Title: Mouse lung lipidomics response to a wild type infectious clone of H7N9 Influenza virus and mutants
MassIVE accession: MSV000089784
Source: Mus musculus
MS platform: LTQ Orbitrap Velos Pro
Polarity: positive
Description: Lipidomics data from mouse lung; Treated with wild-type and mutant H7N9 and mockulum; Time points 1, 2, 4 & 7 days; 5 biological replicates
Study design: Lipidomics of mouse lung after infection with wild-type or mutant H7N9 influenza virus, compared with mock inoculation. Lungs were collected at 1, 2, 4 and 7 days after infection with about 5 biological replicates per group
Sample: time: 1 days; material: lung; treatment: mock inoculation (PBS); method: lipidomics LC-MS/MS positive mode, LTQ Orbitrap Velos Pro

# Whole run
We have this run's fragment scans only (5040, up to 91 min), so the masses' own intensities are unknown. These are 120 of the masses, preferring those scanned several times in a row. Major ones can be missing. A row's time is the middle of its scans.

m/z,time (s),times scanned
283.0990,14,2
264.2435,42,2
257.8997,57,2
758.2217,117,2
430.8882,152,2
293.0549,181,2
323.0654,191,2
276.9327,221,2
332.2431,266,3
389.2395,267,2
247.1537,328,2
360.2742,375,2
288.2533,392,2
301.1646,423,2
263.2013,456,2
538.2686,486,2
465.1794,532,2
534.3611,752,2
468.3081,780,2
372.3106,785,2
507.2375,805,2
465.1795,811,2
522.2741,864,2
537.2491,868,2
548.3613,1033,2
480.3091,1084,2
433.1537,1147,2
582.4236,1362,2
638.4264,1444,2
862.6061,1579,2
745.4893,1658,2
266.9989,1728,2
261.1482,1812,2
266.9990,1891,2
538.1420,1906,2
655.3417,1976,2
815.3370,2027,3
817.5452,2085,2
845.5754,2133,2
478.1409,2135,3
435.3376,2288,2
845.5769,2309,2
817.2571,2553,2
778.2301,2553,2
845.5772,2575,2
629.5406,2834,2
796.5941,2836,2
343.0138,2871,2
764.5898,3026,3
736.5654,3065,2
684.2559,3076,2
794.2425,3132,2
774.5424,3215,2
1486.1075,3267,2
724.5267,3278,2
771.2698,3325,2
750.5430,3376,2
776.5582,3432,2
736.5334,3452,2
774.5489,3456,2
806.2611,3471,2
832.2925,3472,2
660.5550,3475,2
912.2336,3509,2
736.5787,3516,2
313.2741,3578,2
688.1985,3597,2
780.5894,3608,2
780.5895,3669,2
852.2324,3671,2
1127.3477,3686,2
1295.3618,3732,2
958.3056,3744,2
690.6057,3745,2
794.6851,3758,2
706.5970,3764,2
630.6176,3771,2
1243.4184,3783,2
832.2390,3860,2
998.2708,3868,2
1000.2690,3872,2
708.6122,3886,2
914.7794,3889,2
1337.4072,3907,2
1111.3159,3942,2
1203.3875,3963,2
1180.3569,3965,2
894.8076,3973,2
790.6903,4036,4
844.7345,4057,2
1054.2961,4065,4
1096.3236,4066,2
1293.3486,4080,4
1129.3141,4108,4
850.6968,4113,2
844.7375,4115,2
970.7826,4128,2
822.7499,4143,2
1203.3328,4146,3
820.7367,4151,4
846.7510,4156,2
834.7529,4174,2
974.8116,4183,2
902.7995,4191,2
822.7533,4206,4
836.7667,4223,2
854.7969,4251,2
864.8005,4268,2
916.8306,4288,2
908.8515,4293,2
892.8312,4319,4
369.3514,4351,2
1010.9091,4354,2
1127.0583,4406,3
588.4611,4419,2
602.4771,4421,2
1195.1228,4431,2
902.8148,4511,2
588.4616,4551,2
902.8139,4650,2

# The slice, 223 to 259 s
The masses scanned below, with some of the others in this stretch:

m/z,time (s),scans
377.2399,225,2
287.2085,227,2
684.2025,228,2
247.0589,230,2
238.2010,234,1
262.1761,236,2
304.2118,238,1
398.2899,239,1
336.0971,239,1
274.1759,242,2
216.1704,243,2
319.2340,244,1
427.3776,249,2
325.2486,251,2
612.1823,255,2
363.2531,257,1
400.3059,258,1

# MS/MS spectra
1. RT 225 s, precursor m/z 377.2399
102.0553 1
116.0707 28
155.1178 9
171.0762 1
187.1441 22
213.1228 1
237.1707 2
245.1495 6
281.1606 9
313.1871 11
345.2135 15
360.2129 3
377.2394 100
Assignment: Neutral losses: NH3 to 360.2129, CH4O to 345.2135. Assigned product ions: 345.2135 C15H29N4O5+, 187.1441 C9H19N2O2+, 116.0707 C5H10NO2+. [M+H]+ of C16H32N4O6; best candidate, uncertain: COC(=O)NCCCNCCCCN(CCCNC(=O)OC)C(=O)OC. Confidence 0.70.
Candidates for C16H32N4O6 [M+H]+, with the chance of each:
COC(=O)NCCCNCCCCN(CCCNC(=O)OC)C(=O)OC, p=0.70
none of these, p=0.30

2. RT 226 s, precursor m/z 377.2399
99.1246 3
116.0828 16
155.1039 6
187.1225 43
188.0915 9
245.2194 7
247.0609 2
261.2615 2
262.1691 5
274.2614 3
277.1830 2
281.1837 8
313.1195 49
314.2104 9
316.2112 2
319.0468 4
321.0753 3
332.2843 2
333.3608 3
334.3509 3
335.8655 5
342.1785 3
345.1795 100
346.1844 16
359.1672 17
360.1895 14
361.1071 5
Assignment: Ion formula probably C16H33N4O6+. A better scan would help confirm this.

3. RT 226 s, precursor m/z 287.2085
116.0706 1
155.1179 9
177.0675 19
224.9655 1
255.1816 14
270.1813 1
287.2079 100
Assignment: Low-mass fragments fit 155.1179 C8H15N2O+, 116.0706 C5H10NO2+. No formula scored well. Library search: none.

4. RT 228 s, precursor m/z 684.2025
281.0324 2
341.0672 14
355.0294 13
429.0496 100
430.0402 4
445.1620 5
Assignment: Likely siloxane background ion. A better scan would help confirm this. Confidence 0.93.

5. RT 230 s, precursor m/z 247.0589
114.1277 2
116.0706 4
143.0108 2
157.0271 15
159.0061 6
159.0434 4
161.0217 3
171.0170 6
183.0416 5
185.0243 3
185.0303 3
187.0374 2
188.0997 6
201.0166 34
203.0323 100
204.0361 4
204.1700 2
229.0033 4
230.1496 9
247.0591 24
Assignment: Neutral losses: C2H6O to 201.0166. Formula candidates: C7H12N4O4P+, score 0.30. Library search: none.

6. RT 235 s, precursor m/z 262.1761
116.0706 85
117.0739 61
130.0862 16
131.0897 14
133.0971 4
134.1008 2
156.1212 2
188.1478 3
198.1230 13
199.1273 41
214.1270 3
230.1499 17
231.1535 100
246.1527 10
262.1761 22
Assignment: Neutral losses: CH4O to 230.1499. Ion formula probably C11H24N3O4+. A better scan would help confirm this. Some main peaks are unassigned, so the spectrum may be mixed.

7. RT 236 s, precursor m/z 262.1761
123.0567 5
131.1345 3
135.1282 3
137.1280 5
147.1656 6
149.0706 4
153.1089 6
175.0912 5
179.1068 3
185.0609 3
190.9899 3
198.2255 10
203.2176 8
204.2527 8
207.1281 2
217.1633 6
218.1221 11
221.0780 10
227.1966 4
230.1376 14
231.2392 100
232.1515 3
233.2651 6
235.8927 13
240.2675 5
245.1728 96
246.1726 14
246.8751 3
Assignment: Ion formula probably C11H24N3O4+. A better scan would help confirm this. Some main peaks are unassigned, so the spectrum may be mixed.

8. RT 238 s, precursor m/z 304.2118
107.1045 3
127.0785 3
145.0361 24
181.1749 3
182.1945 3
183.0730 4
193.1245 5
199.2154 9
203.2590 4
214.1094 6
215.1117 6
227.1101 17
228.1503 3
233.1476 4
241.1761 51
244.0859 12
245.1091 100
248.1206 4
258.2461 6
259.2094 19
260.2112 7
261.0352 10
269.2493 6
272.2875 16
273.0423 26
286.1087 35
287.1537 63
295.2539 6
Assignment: Composition C15H30NO5+; not identified further. A better scan would help confirm this. Some main peaks are unassigned, so the spectrum may be mixed.

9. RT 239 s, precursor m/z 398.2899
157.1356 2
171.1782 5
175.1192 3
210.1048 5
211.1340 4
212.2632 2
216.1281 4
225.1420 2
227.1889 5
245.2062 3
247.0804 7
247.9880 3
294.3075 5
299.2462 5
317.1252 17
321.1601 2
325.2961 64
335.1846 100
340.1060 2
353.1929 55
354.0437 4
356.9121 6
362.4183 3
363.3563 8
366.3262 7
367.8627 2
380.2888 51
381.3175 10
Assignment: Ion formula probably C22H40NO5+. A better scan would help confirm this. Some main peaks are unassigned, so the spectrum may be mixed.

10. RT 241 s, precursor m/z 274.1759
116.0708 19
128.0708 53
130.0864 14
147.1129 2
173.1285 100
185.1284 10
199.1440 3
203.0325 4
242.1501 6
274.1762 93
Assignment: Peaks explained: 242.1501 C11H20N3O3+, 185.1284 C9H17N2O2+, 173.1285 C8H17N2O2+, 130.0864 C6H12NO2+, 128.0708 C6H10NO2+, 116.0708 C5H10NO2+. Ion formula probably C12H24N3O4+. Confidence 0.80.

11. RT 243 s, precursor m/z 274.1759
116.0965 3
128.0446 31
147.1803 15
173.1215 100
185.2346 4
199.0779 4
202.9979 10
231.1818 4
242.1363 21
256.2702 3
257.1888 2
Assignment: Ion formula probably C12H24N3O4+. A better scan would help confirm this. Some main peaks are unassigned, so the spectrum may be mixed.

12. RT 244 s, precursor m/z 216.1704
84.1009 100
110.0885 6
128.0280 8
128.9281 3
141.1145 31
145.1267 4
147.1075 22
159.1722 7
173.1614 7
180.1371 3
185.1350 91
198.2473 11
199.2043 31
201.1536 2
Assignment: Composition C10H22N3O2+; not identified further. A better scan would help confirm this. Some main peaks are unassigned, so the spectrum may be mixed.

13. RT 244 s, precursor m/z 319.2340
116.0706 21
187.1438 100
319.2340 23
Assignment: Fragment formulas: 187.1438 C9H19N2O2+, 116.0706 C5H10NO2+. Ion C14H31N4O4+, likely [M+H]+ of C14H30N4O4; structure open. Confidence 0.86.
Candidates for C14H30N4O4 [M+H]+, with the chance of each:
COC(=O)NCCCNCCCCNCCCNC(=O)OC (in silico), p=0.20
none of these, p=0.80

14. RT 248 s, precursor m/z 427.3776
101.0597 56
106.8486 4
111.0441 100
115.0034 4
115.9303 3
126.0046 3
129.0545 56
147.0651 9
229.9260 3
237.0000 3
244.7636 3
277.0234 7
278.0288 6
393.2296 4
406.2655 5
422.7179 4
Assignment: Ion C26H51O4+, likely [M+H]+ of C26H50O4; structure open. Confidence 0.98. Likely class: Fatty Acyls.
Candidates for C26H50O4 [M+H]+, with the chance of each:
bis(8-methylnonyl) hexanedioate, CC(C)CCCCCCCOC(=O)CCCCC(=O)OCCCCCCCC(C)C, p=0.21
didecyl hexanedioate, CCCCCCCCCCOC(=O)CCCCC(=O)OCCCCCCCCCC, p=0.08
bis(5-methyl-2-propan-2-ylhexyl) hexanedioate, CC(C)CCC(COC(=O)CCCCC(=O)OCC(CCC(C)C)C(C)C)C(C)C, p=0.03
none of these, p=0.68

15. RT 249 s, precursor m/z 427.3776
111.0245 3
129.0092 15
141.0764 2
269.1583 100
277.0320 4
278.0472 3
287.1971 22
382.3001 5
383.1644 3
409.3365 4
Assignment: Composition C26H51O4+; not identified further. A better scan would help confirm this. Some main peaks are unassigned, so the spectrum may be mixed.

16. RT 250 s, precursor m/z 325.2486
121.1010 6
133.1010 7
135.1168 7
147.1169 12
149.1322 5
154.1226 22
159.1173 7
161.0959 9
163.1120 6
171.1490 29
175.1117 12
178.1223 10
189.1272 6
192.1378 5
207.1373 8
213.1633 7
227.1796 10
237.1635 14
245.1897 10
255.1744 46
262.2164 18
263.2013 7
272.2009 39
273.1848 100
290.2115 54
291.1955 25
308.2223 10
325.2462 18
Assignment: Neutral losses: NH3 to 308.2223, H2O + NH3 to 290.2115. Ion formula probably C18H33N2O3+. A better scan would help confirm this. Confidence 0.68.

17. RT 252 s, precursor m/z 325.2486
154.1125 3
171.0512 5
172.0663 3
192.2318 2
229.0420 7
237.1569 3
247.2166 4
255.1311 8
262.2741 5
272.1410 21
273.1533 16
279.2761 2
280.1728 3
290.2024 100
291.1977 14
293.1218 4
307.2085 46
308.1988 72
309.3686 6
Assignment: Ion formula probably C18H33N2O3+. A better scan would help confirm this. Some main peaks are unassigned, so the spectrum may be mixed.

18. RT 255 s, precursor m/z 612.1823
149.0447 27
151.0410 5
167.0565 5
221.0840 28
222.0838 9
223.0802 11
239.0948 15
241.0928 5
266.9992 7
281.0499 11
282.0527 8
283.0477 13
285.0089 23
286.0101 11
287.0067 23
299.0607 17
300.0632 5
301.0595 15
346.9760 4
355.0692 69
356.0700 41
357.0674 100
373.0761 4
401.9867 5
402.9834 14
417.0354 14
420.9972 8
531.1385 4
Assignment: Low-mass fragments fit 167.0565 C6H7N4O2+, 149.0447 C5H9O5+. No formula scored well. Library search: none.

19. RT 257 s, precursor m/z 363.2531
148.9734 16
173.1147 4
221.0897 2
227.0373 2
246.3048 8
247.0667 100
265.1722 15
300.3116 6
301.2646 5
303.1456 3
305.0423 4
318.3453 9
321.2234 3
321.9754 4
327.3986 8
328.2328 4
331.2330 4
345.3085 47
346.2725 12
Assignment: Ion formula probably C22H35O4+. A better scan would help confirm this. Some main peaks are unassigned, so the spectrum may be mixed.

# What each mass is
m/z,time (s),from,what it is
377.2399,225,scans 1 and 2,"tentatively COC(=O)NCCCNCCCCN(CCCNC(=O)OC)C(=O)OC, C16H32N4O6 [M+H]+"
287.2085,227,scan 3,not assigned
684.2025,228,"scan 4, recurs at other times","probably a siloxane background ion (perhaps background, or a peak's tail)"
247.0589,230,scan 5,not assigned
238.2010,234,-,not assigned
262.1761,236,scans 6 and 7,tentatively C11H24N3O4+ (the spectrum may be mixed)
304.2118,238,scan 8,probably C15H30NO5+ (the spectrum may be mixed)
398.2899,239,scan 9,tentatively C22H40NO5+ (the spectrum may be mixed)
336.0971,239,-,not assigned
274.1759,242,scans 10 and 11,tentatively C12H24N3O4+
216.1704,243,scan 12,probably C10H22N3O2+ (the spectrum may be mixed)
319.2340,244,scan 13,probably C14H30N4O4 [M+H]+
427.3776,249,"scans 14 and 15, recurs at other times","probably C26H50O4 [M+H]+ (perhaps background, or a peak's tail)"
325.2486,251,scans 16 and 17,tentatively C18H33N2O3+
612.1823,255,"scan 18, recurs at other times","not assigned (perhaps background, or a peak's tail)"
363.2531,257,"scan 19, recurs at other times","tentatively C22H35O4+ (the spectrum may be mixed) (perhaps background, or a peak's tail)"
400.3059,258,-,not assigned